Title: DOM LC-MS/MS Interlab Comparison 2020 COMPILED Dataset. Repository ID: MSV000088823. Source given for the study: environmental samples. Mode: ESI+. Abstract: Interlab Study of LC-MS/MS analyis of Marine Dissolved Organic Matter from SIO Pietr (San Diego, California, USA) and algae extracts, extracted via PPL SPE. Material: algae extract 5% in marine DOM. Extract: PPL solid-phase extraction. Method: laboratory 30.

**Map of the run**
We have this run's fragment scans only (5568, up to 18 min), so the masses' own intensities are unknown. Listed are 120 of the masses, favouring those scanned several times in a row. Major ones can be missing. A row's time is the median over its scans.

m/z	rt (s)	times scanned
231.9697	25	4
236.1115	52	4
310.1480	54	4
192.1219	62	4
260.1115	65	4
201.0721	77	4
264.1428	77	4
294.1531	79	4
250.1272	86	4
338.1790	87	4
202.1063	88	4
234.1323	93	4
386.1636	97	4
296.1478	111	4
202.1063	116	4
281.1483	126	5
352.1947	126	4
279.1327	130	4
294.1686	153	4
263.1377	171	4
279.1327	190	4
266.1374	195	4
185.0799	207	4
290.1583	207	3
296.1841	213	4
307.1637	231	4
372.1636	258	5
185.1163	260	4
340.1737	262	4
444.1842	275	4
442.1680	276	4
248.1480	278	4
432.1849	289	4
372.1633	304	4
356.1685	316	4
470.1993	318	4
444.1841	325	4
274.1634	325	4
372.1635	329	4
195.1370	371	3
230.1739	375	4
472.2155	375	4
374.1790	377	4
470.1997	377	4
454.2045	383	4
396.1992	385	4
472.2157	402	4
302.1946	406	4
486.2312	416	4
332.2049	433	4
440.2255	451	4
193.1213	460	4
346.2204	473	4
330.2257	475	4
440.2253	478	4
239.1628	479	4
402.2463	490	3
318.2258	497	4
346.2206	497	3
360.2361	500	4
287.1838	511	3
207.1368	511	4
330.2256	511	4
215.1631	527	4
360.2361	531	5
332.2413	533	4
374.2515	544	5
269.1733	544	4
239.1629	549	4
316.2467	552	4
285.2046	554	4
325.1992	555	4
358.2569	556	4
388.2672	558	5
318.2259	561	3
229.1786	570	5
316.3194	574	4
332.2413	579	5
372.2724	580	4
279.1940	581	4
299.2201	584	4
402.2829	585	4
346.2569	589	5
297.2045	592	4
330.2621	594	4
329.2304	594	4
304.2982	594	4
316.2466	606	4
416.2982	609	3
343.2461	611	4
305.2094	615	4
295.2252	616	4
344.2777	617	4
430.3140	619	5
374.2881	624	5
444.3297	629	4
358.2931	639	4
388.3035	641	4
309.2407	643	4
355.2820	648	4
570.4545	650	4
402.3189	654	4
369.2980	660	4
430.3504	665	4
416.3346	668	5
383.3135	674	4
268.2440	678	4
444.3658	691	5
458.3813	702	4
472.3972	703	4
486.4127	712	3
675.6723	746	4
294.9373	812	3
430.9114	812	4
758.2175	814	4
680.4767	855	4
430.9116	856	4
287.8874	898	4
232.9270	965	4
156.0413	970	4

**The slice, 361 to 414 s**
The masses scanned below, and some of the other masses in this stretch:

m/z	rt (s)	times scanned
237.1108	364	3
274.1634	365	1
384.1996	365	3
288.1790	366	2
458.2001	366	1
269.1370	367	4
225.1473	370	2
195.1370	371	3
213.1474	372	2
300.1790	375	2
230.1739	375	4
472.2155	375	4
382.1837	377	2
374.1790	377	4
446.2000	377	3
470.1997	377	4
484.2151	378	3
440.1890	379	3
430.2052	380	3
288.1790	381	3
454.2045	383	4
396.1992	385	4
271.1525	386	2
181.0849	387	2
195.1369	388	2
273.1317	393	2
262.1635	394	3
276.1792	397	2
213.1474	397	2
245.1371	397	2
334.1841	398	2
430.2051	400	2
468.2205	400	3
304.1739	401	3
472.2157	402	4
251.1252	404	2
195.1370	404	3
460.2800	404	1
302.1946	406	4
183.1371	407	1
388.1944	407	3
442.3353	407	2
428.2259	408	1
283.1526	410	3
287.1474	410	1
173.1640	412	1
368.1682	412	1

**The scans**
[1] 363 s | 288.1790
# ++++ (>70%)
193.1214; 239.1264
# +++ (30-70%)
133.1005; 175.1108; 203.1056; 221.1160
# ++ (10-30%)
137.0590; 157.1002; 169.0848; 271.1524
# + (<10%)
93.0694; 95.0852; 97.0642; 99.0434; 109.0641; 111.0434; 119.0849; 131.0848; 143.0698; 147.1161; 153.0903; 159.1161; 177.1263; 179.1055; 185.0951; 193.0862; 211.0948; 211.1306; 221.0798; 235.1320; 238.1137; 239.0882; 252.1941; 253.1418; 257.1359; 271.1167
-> Ion formula C14H26NO5+; adduct and structure open. (p = 1.00).
Peak assignments:
- 99.0434 = C5H7O2+ (C9H19NO3 lost)
- 109.0641 = C7H9O+ (C7H17NO4 lost)
- 111.0434 = C6H7O2+ (C8H19NO3 lost)
- 131.0848 = C10H11+
- 133.1005 = C10H13+
- 137.0590 = C8H9O2+
- 147.1161 = C11H15+
- 157.1002 = C12H13+
- 159.1161 = C12H15+
- 169.0848 = C9H13O3+ (C5H13NO2 lost)
- 175.1108 = C12H15O+
- 177.1263 = C12H17O+
- 193.1214 = C12H17O2+
- 203.1056 = C13H15O2+
- 221.1160 = C13H17O3+
- 239.1264 = C13H19O4+
- 253.1418 = C14H21O4+ (H2O + NH3 lost)
- 271.1524 = C14H23O5+ (NH3 lost)

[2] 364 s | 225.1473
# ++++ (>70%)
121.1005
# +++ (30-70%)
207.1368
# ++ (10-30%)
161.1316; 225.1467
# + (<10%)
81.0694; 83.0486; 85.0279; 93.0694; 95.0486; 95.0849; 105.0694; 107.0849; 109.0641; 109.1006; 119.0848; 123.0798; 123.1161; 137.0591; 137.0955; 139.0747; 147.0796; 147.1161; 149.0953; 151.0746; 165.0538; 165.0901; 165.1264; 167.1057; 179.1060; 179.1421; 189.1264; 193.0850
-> C13H21O3+; most likely C13H20O3 as [M+H]+. No structure assigned. (p = 0.93).
Peak assignments:
- 95.0486 = C6H7O+ (C7H14O2 lost)
- 95.0849 = C7H11+ (C6H10O3 lost)
- 119.0848 = C9H11+ (C4H10O3 lost)
- 121.1005 = C9H13+ (C4H8O3 lost)
- 123.0798 = C8H11O+ (C5H10O2 lost)
- 123.1161 = C9H15+ (C4H6O3 lost)
- 137.0955 = C9H13O+ (C4H8O2 lost)
- 149.0953 = C10H13O+ (C3H8O2 lost)
- 151.0746 = C9H11O2+ (C4H10O lost)
- 161.1316 = C12H17+ (CH2O2 + H2O lost)
- 165.0901 = C10H13O2+ (C3H8O lost)
- 179.1421 = C12H19O+ (CH2O2 lost)
- 207.1368 = C13H19O2+ (H2O lost)
- 225.1467 = precursor

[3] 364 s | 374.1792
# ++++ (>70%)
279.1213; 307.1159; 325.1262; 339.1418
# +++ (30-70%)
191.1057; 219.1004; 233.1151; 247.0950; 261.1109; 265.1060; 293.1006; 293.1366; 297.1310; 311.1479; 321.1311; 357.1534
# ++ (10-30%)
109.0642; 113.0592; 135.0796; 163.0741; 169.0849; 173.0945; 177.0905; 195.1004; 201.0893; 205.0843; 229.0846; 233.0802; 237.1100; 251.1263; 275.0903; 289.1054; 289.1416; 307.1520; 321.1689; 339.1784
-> C17H28NO8+; most likely C17H24O8 as [M+NH4]+. No structure assigned. (p = 0.98).
Peak assignments:
- 109.0642 = C7H9O+
- 113.0592 = C6H9O2+
- 135.0796 = C9H11O+
- 163.0741 = C10H11O2+
- 169.0849 = C9H13O3+
- 173.0945 = C12H13O+
- 177.0905 = C11H13O2+ (C6H15NO6 lost)
- 191.1057 = C12H15O2+ (C5H13NO6 lost)
- 195.1004 = C11H15O3+ (C6H13NO5 lost)
- 201.0893 = C13H13O2+
- 205.0843 = C12H13O3+
- 229.0846 = C14H13O3+
- 233.1151 = C14H17O3+
- 237.1100 = C13H17O4+ (C4H11NO4 lost)
- 247.0950 = C14H15O4+
- 251.1263 = C14H19O4+ (C3H9NO4 lost)
- 261.1109 = C15H17O4+
- 265.1060 = C14H17O5+
- 275.0903 = C15H15O5+
- 279.1213 = C15H19O5+
- 289.1054 = C16H17O5+
- 293.1006 = C15H17O6+
- 293.1366 = C16H21O5+
- 297.1310 = C15H21O6+ (C2H7NO2 lost)
- 307.1159 = C16H19O6+
- 311.1479 = C16H23O6+ (CH5NO2 lost)
- 321.1311 = C17H21O6+ (2 H2O + NH3 lost)
- 325.1262 = C16H21O7+
- 339.1418 = C17H23O7+ (H2O + NH3 lost)
- 357.1534 = C17H25O8+ (NH3 lost)

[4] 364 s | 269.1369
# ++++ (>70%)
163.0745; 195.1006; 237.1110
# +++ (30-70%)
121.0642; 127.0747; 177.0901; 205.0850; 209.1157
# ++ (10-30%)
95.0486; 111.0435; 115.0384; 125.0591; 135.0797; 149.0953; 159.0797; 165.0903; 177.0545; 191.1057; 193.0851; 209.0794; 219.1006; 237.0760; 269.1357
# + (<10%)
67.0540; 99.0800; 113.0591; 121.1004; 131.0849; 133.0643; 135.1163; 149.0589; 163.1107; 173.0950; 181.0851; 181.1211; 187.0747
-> Ion formula C14H21O5+; adduct and structure open. (p = 1.00).
Peak assignments:
- 67.0540 = C5H7+
- 95.0486 = C6H7O+ (C8H14O4 lost)
- 99.0800 = C6H11O+ (C8H10O4 lost)
- 111.0435 = C6H7O2+ (C8H14O3 lost)
- 113.0591 = C6H9O2+ (C8H12O3 lost)
- 115.0384 = C5H7O3+ (C9H14O2 lost)
- 121.0642 = C8H9O+ (C6H12O4 lost)
- 121.1004 = C9H13+ (C5H8O5 lost)
- 125.0591 = C7H9O2+ (C7H12O3 lost)
- 127.0747 = C7H11O2+ (C7H10O3 lost)
- 131.0849 = C10H11+ (C4H10O5 lost)
- 133.0643 = C9H9O+ (C5H12O4 lost)
- 135.0797 = C9H11O+ (C5H10O4 lost)
- 135.1163 = C10H15+ (C4H6O5 lost)
- 149.0589 = C9H9O2+ (C5H12O3 lost)
- 149.0953 = C10H13O+ (C4H8O4 lost)
- 159.0797 = C11H11O+
- 163.0745 = C10H11O2+ (C4H10O3 lost)
- 163.1107 = C11H15O+ (C3H6O4 lost)
- 165.0903 = C10H13O2+ (C4H8O3 lost)
- 173.0950 = C12H13O+
- 177.0901 = C11H13O2+ (C3H8O3 lost)
- 181.0851 = C10H13O3+ (C4H8O2 lost)
- 181.1211 = C11H17O2+ (C3H4O3 lost)
- 187.0747 = C12H11O2+
- 191.1057 = C12H15O2+ (C2H6O3 lost)
- 193.0851 = C11H13O3+ (C3H8O2 lost)
- 195.1006 = C11H15O3+ (C3H6O2 lost)
- 205.0850 = C12H13O3+
- 209.0794 = C11H13O4+ (C3H8O lost)
- 209.1157 = C12H17O3+ (C2H4O2 lost)
- 219.1006 = C13H15O3+
- 237.1110 = C13H17O4+ (CH4O lost)
- 269.1357 = precursor

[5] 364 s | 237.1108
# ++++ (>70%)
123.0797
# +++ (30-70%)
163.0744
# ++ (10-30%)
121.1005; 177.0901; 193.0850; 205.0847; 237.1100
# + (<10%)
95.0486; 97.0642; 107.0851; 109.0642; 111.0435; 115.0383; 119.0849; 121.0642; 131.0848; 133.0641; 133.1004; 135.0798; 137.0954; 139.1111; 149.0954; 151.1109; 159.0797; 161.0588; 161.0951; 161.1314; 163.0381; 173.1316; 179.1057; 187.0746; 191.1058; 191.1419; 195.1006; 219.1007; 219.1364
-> Ion formula C13H17O4+; adduct and structure open. (p = 1.00).
Peak assignments:
- 111.0435 = C6H7O2+ (C7H10O2 lost)
- 115.0383 = C5H7O3+ (C8H10O lost)
- 121.0642 = C8H9O+ (C5H8O3 lost)
- 121.1005 = C9H13+ (C4H4O4 lost)
- 123.0797 = C8H11O+ (C5H6O3 lost)
- 133.0641 = C9H9O+ (C4H8O3 lost)
- 133.1004 = C10H13+ (C3H4O4 lost)
- 135.0798 = C9H11O+ (C4H6O3 lost)
- 137.0954 = C9H13O+ (C4H4O3 lost)
- 149.0954 = C10H13O+ (C3H4O3 lost)
- 151.1109 = C10H15O+ (C3H2O3 lost)
- 159.0797 = C11H11O+ (C2H6O3 lost)
- 161.0588 = C10H9O2+ (C3H8O2 lost)
- 161.0951 = C11H13O+ (C2H4O3 lost)
- 163.0381 = C9H7O3+ (C4H10O lost)
- 163.0744 = C10H11O2+ (C3H6O2 lost)
- 177.0901 = C11H13O2+ (C2H4O2 lost)
- 179.1057 = C11H15O2+ (C2H2O2 lost)
- 193.0850 = C11H13O3+ (C2H4O lost)
- 195.1006 = C11H15O3+ (C2H2O lost)
- 205.0847 = C12H13O3+ (CH4O lost)
- 219.1007 = C13H15O3+ (H2O lost)
- 237.1100 = precursor

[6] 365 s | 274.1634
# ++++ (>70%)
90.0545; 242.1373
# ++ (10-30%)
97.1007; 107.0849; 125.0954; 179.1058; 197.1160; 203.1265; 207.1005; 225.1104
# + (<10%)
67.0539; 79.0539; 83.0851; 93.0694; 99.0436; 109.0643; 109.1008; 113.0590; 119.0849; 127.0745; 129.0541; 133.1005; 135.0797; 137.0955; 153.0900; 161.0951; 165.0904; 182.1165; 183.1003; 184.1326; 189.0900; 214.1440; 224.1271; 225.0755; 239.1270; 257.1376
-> Ion formula C13H24NO5+; adduct and structure open. (p = 1.00).
Peak assignments:
- 83.0851 = C6H11+ (C7H13NO5 lost)
- 90.0545 = C3H8NO2+ (C10H16O3 lost)
- 97.1007 = C7H13+ (C6H11NO5 lost)
- 99.0436 = C5H7O2+ (C8H17NO3 lost)
- 107.0849 = C8H11+ (C5H13NO5 lost)
- 113.0590 = C6H9O2+ (C7H15NO3 lost)
- 119.0849 = C9H11+
- 125.0954 = C8H13O+ (C5H11NO4 lost)
- 127.0745 = C7H11O2+ (C6H13NO3 lost)
- 129.0541 = C6H9O3+ (C7H15NO2 lost)
- 135.0797 = C9H11O+
- 137.0955 = C9H13O+ (C4H11NO4 lost)
- 153.0900 = C9H13O2+ (C4H11NO3 lost)
- 165.0904 = C10H13O2+
- 179.1058 = C11H15O2+
- 182.1165 = C10H16NO2+ (C3H8O3 lost)
- 183.1003 = C10H15O3+ (C3H9NO2 lost)
- 197.1160 = C11H17O3+ (C2H7NO2 lost)
- 203.1265 = C10H19O4+ (C3H5NO lost)
- 207.1005 = C12H15O3+
- 225.1104 = C12H17O4+
- 239.1270 = C13H19O4+ (H2O + NH3 lost)
- 242.1373 = C12H20NO4+ (CH4O lost)
- 257.1376 = C13H21O5+ (NH3 lost)

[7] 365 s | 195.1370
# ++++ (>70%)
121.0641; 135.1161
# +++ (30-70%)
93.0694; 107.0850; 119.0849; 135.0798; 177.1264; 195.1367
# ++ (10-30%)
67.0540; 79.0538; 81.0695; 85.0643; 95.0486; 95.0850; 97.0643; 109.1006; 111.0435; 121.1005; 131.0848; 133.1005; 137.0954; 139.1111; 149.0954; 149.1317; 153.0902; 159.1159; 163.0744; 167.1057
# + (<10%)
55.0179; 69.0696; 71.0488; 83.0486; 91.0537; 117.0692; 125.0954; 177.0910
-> Ion formula C12H19O2+; adduct and structure open. (p = 1.00).
Peak assignments:
- 55.0179 = C3H3O+ (C9H16O lost)
- 67.0540 = C5H7+ (C7H12O2 lost)
- 69.0696 = C5H9+ (C7H10O2 lost)
- 71.0488 = C4H7O+ (C8H12O lost)
- 79.0538 = C6H7+ (C6H12O2 lost)
- 81.0695 = C6H9+ (C6H10O2 lost)
- 83.0486 = C5H7O+ (C7H12O lost)
- 85.0643 = C5H9O+ (C7H10O lost)
- 91.0537 = C7H7+ (C5H12O2 lost)
- 93.0694 = C7H9+ (C5H10O2 lost)
- 95.0486 = C6H7O+ (C6H12O lost)
- 95.0850 = C7H11+ (C5H8O2 lost)
- 97.0643 = C6H9O+ (C6H10O lost)
- 107.0850 = C8H11+ (C4H8O2 lost)
- 109.1006 = C8H13+ (C4H6O2 lost)
- 111.0435 = C6H7O2+ (C6H12 lost)
- 117.0692 = C9H9+
- 119.0849 = C9H11+ (C3H8O2 lost)
- 121.0641 = C8H9O+ (C4H10O lost)
- 121.1005 = C9H13+ (C3H6O2 lost)
- 125.0954 = C8H13O+ (C4H6O lost)
- 131.0848 = C10H11+
- 133.1005 = C10H13+ (C2H6O2 lost)
- 135.0798 = C9H11O+ (C3H8O lost)
- 135.1161 = C10H15+ (C2H4O2 lost)
- 137.0954 = C9H13O+ (C3H6O lost)
- 139.1111 = C9H15O+ (C3H4O lost)
- 149.0954 = C10H13O+ (C2H6O lost)
- 149.1317 = C11H17+ (CH2O2 lost)
- 153.0902 = C9H13O2+ (C3H6 lost)
- 159.1159 = C12H15+ (2 H2O lost)
- 167.1057 = C10H15O2+ (C2H4 lost)
- 177.1264 = C12H17O+ (H2O lost)
- 195.1367 = precursor

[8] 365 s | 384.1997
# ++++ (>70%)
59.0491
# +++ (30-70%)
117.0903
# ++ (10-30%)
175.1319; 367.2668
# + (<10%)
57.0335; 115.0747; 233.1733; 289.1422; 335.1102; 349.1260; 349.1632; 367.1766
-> C19H30NO7+; most likely C19H26O7 as [M+NH4]+. No structure assigned. (p = 0.91).
Peak assignments:
- 57.0335 = C3H5O+
- 59.0491 = C3H7O+
- 117.0903 = C6H13O2+
- 175.1319 = C9H19O3+
- 233.1733 = C12H25O4+ (C7H5NO3 lost)

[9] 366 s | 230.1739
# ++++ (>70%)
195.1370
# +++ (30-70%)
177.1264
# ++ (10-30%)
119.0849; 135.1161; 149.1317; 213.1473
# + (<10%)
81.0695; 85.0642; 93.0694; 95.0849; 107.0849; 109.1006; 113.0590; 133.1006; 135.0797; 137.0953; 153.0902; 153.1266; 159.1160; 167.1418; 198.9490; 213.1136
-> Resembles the [M+NH4]+ spectrum of 2-((1S)-1-Hydroxypentyl)-4-methoxy-2,3-dihydropyran-6-one (CCCCC(O)C1CC(OC)=CC(=O)O1, m/z 232.1543); the precursor differs by +CH2 -O. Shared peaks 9, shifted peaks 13. That gives C12H20O3 ([M+NH4]+). The scaffold is a hypothesis.
Peak assignments:
- 81.0695 = C6H9+ (C6H15NO3 lost)
- 85.0642 = C5H9O+ (C7H15NO2 lost)
- 93.0694 = C7H9+
- 95.0849 = C7H11+ (C5H13NO3 lost)
- 107.0849 = C8H11+
- 109.1006 = C8H13+ (C4H11NO3 lost)
- 113.0590 = C6H9O2+ (C6H15NO lost)
- 119.0849 = C9H11+
- 135.0797 = C9H11O+
- 135.1161 = C10H15+
- 137.0953 = C9H13O+
- 149.1317 = C11H17+
- 153.1266 = C10H17O+ (C2H7NO2 lost)
- 167.1418 = C11H19O+ (CH5NO2 lost)
- 177.1264 = C12H17O+ (2 H2O + NH3 lost)
- 195.1370 = C12H19O2+ (H2O + NH3 lost)
- 213.1473 = C12H21O3+ (NH3 lost)

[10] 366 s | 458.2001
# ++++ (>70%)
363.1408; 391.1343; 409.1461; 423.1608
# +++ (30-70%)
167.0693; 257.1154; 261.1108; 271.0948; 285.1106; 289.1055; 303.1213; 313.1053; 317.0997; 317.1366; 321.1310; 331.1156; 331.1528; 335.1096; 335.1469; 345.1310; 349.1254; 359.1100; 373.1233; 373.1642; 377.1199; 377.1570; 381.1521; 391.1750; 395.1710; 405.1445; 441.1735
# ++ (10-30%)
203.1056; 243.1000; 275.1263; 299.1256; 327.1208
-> C21H32NO10+; most likely C21H28O10 as [M+NH4]+. No structure assigned. (p = 0.95).
Peak assignments:
- 167.0693 = C9H11O3+
- 203.1056 = C13H15O2+
- 243.1000 = C15H15O3+
- 261.1108 = C15H17O4+ (C6H15NO6 lost)
- 275.1263 = C16H19O4+ (C5H13NO6 lost)
- 299.1256 = C18H19O4+
- 313.1053 = C18H17O5+
- 317.1366 = C18H21O5+
- 321.1310 = C17H21O6+ (C4H11NO4 lost)
- 327.1208 = C19H19O5+
- 331.1156 = C18H19O6+
- 331.1528 = C19H23O5+
- 335.1469 = C18H23O6+ (C3H9NO4 lost)
- 345.1310 = C19H21O6+
- 349.1254 = C18H21O7+
- 359.1100 = C19H19O7+
- 363.1408 = C19H23O7+
- 377.1199 = C19H21O8+
- 377.1570 = C20H25O7+
- 381.1521 = C19H25O8+ (C2H7NO2 lost)
- 409.1461 = C20H25O9+
- 441.1735 = C21H29O10+ (NH3 lost)

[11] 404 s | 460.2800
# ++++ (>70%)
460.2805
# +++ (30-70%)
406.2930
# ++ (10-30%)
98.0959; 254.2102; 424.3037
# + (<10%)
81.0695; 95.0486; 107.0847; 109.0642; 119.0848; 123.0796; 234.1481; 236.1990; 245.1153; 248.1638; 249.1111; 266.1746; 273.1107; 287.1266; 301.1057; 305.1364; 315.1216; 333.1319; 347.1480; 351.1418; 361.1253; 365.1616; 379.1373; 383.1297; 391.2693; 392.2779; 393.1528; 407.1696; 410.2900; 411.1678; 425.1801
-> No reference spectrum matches. Formula: undetermined. Mass differences fit HCl to 424.3037. Low-mass fragments fit 98.0959 C6H12N+.

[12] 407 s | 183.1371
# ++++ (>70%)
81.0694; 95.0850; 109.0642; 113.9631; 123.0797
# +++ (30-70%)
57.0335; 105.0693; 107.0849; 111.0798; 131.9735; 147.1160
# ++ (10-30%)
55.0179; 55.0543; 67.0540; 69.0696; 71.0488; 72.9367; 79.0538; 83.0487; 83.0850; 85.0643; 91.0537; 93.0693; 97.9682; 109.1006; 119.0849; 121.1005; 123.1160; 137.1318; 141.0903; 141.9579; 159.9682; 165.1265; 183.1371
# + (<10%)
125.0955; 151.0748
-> Ion formula C11H19O2+; adduct and structure open. (p = 0.99).
Peak assignments:
- 55.0179 = C3H3O+ (C8H16O lost)
- 55.0543 = C4H7+ (C7H12O2 lost)
- 57.0335 = C3H5O+ (C8H14O lost)
- 67.0540 = C5H7+ (C6H12O2 lost)
- 69.0696 = C5H9+ (C6H10O2 lost)
- 71.0488 = C4H7O+ (C7H12O lost)
- 79.0538 = C6H7+ (C5H12O2 lost)
- 81.0694 = C6H9+ (C5H10O2 lost)
- 83.0487 = C5H7O+ (C6H12O lost)
- 83.0850 = C6H11+ (C5H8O2 lost)
- 85.0643 = C5H9O+ (C6H10O lost)
- 91.0537 = C7H7+
- 93.0693 = C7H9+ (C4H10O2 lost)
- 95.0850 = C7H11+ (C4H8O2 lost)
- 105.0693 = C8H9+
- 107.0849 = C8H11+ (C3H8O2 lost)
- 109.0642 = C7H9O+ (C4H10O lost)
- 109.1006 = C8H13+ (C3H6O2 lost)
- 111.0798 = C7H11O+ (C4H8O lost)
- 119.0849 = C9H11+
- 121.1005 = C9H13+ (C2H6O2 lost)
- 123.0797 = C8H11O+ (C3H8O lost)
- 123.1160 = C9H15+ (C2H4O2 lost)
- 125.0955 = C8H13O+ (C3H6O lost)
- 137.1318 = C10H17+ (CH2O2 lost)
- 141.0903 = C8H13O2+ (C3H6 lost)
- 147.1160 = C11H15+ (2 H2O lost)
- 165.1265 = C11H17O+ (H2O lost)
- 183.1371 = precursor

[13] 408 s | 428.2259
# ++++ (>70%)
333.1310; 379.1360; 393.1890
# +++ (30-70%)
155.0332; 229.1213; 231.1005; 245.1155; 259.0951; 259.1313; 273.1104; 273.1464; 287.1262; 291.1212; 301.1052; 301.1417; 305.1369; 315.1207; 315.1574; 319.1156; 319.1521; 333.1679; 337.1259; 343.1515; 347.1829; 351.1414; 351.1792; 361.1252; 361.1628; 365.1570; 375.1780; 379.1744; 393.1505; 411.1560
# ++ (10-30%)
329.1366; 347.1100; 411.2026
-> C21H34NO8+; most likely C21H30O8 as [M+NH4]+. No structure assigned. (p = 0.99).
Peak assignments:
- 155.0332 = C7H7O4+
- 229.1213 = C15H17O2+
- 231.1005 = C14H15O3+
- 301.1417 = C18H21O4+
- 315.1207 = C18H19O5+
- 315.1574 = C19H23O4+
- 319.1521 = C18H23O5+
- 329.1366 = C19H21O5+
- 333.1310 = C18H21O6+
- 333.1679 = C19H25O5+
- 343.1515 = C20H23O5+
- 347.1829 = C20H27O5+
- 351.1414 = C18H23O7+
- 351.1792 = C19H27O6+ (C2H7NO2 lost)
- 361.1628 = C20H25O6+
- 365.1570 = C19H25O7+
- 375.1780 = C21H27O6+ (2 H2O + NH3 lost)
- 393.1890 = C21H29O7+ (H2O + NH3 lost)

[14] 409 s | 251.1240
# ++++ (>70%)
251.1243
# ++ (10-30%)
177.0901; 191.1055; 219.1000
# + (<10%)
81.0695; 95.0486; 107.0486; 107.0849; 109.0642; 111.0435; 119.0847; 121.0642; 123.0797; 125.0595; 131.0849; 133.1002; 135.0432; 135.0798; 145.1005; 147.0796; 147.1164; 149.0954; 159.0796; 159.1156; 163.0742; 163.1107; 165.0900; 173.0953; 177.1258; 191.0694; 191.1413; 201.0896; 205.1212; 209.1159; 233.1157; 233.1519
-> C12H20NaO4+; most likely C12H20O4 as [M+Na]+. No structure assigned. This scan alone may not settle the call. (p = 0.85).
Peak assignments:
- 81.0695 = C6H9+ (C6H11NaO4 lost)
- 95.0486 = C6H7O+ (C6H13NaO3 lost)
- 107.0486 = C7H7O+
- 107.0849 = C8H11+ (C4H9NaO4 lost)
- 109.0642 = C7H9O+ (C5H11NaO3 lost)
- 111.0435 = C6H7O2+ (C6H13NaO2 lost)
- 119.0847 = C9H11+
- 121.0642 = C8H9O+
- 123.0797 = C8H11O+ (C4H9NaO3 lost)
- 125.0595 = C7H9O2+ (C5H11NaO2 lost)
- 131.0849 = C10H11+
- 133.1002 = C10H13+
- 135.0432 = C8H7O2+
- 135.0798 = C9H11O+
- 145.1005 = C11H13+
- 147.0796 = C10H11O+
- 147.1164 = C11H15+
- 149.0954 = C10H13O+
- 159.0796 = C11H11O+
- 159.1156 = C12H15+
- 163.0742 = C10H11O2+
- 163.1107 = C11H15O+
- 165.0900 = C10H13O2+
- 173.0953 = C12H13O+
- 177.0901 = C11H13O2+
- 177.1258 = C12H17O+
- 191.1055 = C12H15O2+
- 209.1159 = C12H17O3+
- 251.1243 = precursor

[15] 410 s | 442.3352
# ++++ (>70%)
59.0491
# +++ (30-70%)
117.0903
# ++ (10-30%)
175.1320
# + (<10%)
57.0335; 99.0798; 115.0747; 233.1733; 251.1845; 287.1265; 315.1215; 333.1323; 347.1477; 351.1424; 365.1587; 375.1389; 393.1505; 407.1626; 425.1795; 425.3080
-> [M+NH4]+ of C21H44O8, probably PPG (7), CC(O)COC(C)COC(C)COC(C)COC(C)COC(C)COC(C)CO. (p = 0.84). Likely class: Organooxygen compounds.
Peak assignments:
- 57.0335 = C3H5O+
- 59.0491 = C3H7O+
- 117.0903 = C6H13O2+
- 175.1320 = C9H19O3+
- 233.1733 = C12H25O4+
- 425.3080 = C21H45O8+ (NH3 lost)
Ranked candidates for C21H44O8 [M+NH4]+:
- PPG (7), CC(O)COC(C)COC(C)COC(C)COC(C)COC(C)COC(C)CO, p=0.84
- CC(O)COCC(C)OCC(C)OCC(C)OCC(C)OCC(C)OCC(C)O, p=0.03
- other, p=0.13

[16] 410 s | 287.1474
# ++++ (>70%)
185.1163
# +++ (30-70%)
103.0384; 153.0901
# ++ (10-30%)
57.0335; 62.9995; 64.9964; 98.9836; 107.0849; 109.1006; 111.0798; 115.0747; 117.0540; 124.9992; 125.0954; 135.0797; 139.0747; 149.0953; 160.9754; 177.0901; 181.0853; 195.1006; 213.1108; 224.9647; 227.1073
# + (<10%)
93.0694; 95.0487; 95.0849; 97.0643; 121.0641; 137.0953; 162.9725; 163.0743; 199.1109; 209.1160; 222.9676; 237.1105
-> C14H23O6+; most likely C14H22O6 as [M+H]+. No structure assigned. (p = 0.86).
Peak assignments:
- 57.0335 = C3H5O+
- 93.0694 = C7H9+ (C7H14O6 lost)
- 95.0487 = C6H7O+ (C8H16O5 lost)
- 95.0849 = C7H11+ (C7H12O6 lost)
- 97.0643 = C6H9O+ (C8H14O5 lost)
- 103.0384 = C4H7O3+ (C10H16O3 lost)
- 107.0849 = C8H11+ (C6H12O6 lost)
- 109.1006 = C8H13+ (C6H10O6 lost)
- 111.0798 = C7H11O+ (C7H12O5 lost)
- 115.0747 = C6H11O2+ (C8H12O4 lost)
- 117.0540 = C5H9O3+ (C9H14O3 lost)
- 121.0641 = C8H9O+ (C6H14O5 lost)
- 125.0954 = C8H13O+ (C6H10O5 lost)
- 135.0797 = C9H11O+ (C5H12O5 lost)
- 137.0953 = C9H13O+ (C5H10O5 lost)
- 139.0747 = C8H11O2+ (C6H12O4 lost)
- 149.0953 = C10H13O+ (C4H10O5 lost)
- 153.0901 = C9H13O2+ (C5H10O4 lost)
- 177.0901 = C11H13O2+
- 181.0853 = C10H13O3+ (C4H10O3 lost)
- 185.1163 = C10H17O3+ (C4H6O3 lost)
- 195.1006 = C11H15O3+ (C3H8O3 lost)
- 209.1160 = C12H17O3+ (C2H6O3 lost)
- 213.1108 = C11H17O4+ (C3H6O2 lost)
- 237.1105 = C13H17O4+

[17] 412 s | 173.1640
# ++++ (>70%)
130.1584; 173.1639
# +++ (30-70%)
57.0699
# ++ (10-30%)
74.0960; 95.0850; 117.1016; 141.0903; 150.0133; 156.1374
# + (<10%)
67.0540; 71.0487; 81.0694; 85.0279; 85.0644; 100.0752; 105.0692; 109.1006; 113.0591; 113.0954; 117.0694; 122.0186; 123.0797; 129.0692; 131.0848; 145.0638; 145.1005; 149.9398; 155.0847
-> [M+H]+ of C9H20N2O; a weak lead is 1,1-dibutylurea, CCCCN(CCCC)C(N)=O or something close to it. (p = 0.50). Likely class: Organic carbonic acids and derivatives.
Peak assignments:
- 57.0699 = C4H9+ (C5H12N2O lost)
- 74.0960 = C4H12N+ (C5H9NO lost)
- 81.0694 = C6H9+
- 95.0850 = C7H11+
- 100.0752 = C5H10NO+ (C4H11N lost)
- 109.1006 = C8H13+
- 117.1016 = C5H13N2O+ (C4H8 lost)
- 130.1584 = C8H20N+ (HNCO lost)
- 156.1374 = C9H18NO+ (NH3 lost)
- 173.1639 = precursor
Ranked candidates for C9H20N2O [M+H]+:
- 1,1-dibutylurea, CCCCN(CCCC)C(N)=O, p=0.28
- other, p=0.72

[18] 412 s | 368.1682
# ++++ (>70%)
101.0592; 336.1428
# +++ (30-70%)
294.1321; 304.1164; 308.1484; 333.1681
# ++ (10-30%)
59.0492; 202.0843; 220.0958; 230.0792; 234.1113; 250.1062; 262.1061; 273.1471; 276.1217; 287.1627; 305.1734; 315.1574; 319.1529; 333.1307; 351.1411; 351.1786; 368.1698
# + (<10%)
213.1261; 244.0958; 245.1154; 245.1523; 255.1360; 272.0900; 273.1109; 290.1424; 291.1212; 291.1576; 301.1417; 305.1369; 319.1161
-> C18H26NO7+; most likely C18H25NO7 as [M+H]+. No structure assigned. (p = 0.85).
Peak assignments:
- 59.0492 = C3H7O+
- 101.0592 = C5H9O2+
- 202.0843 = C12H12NO2+ (C6H14O5 lost)
- 213.1261 = C15H17O+ (C3H9NO6 lost)
- 220.0958 = C12H14NO3+ (C6H12O4 lost)
- 234.1113 = C13H16NO3+ (C5H10O4 lost)
- 245.1154 = C15H17O3+ (C3H9NO4 lost)
- 245.1523 = C16H21O2+ (C2H5NO5 lost)
- 250.1062 = C13H16NO4+ (C5H10O3 lost)
- 255.1360 = C17H19O2+
- 262.1061 = C14H16NO4+ (C4H10O3 lost)
- 272.0900 = C15H14NO4+
- 273.1109 = C16H17O4+
- 273.1471 = C17H21O3+ (CH5NO4 lost)
- 276.1217 = C15H18NO4+ (C3H8O3 lost)
- 291.1212 = C16H19O5+ (C2H7NO2 lost)
- 291.1576 = C17H23O4+ (CH3NO3 lost)
- 294.1321 = C15H20NO5+ (C3H6O2 lost)
- 304.1164 = C16H18NO5+
- 305.1369 = C17H21O5+ (CH5NO2 lost)
- 308.1484 = C16H22NO5+ (C2H4O2 lost)
- 319.1161 = C17H19O6+
- 333.1307 = C18H21O6+ (H2O + NH3 lost)
- 336.1428 = C17H22NO6+ (CH4O lost)
- 351.1411 = C18H23O7+ (NH3 lost)
- 368.1698 = precursor

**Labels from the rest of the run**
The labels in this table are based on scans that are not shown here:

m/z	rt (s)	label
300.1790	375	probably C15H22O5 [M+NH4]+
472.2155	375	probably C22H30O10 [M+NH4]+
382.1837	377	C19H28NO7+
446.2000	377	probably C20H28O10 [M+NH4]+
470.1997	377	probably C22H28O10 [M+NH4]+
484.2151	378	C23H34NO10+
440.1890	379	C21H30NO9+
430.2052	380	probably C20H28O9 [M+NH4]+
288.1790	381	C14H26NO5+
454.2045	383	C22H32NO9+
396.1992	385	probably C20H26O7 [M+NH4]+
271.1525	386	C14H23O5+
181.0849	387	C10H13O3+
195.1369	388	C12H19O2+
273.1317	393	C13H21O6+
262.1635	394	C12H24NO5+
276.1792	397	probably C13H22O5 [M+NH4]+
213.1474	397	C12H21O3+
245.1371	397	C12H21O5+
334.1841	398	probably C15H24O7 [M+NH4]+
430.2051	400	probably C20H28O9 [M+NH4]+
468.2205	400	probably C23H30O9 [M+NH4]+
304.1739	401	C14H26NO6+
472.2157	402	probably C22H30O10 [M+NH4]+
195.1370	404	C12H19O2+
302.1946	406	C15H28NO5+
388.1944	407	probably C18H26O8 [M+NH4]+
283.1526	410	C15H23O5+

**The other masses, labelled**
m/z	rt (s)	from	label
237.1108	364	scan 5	C13H17O4+
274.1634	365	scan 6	C13H24NO5+
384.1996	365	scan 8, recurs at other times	probably C19H26O7 [M+NH4]+ (perhaps background, or a peak's tail)
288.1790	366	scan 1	C14H26NO5+
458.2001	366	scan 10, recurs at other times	probably C21H28O10 [M+NH4]+ (perhaps background, or a peak's tail)
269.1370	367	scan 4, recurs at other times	C14H21O5+ (perhaps background, or a peak's tail)
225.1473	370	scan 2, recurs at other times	probably C13H20O3 [M+H]+ (perhaps background, or a peak's tail)
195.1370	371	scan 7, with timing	probably [M+H-H2O]+ of the molecule that gives 230.1739 (C12H20O3)
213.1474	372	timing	probably [M+H]+ of the molecule that gives 230.1739 (C12H20O3)
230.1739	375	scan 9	probably C12H20O3 [M+NH4]+
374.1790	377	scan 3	probably C17H24O8 [M+NH4]+
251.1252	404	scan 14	probably C12H20O4 [M+Na]+
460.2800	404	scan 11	unlabelled
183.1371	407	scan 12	C11H19O2+
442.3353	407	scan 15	likely PPG (7), C21H44O8 [M+NH4]+, usually a lab contaminant
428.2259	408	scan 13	probably C21H30O8 [M+NH4]+
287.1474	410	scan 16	probably C14H22O6 [M+H]+
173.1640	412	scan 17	tentatively 1,1-dibutylurea or an isomer, C9H20N2O [M+H]+
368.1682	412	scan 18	probably C18H25NO7 [M+H]+

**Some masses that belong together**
- At 375 s, 3 masses probably come from one molecule, C12H20O3: 230.1739 [M+NH4]+, 213.1474 [M+H]+ and 195.1370 [M+H-H2O]+.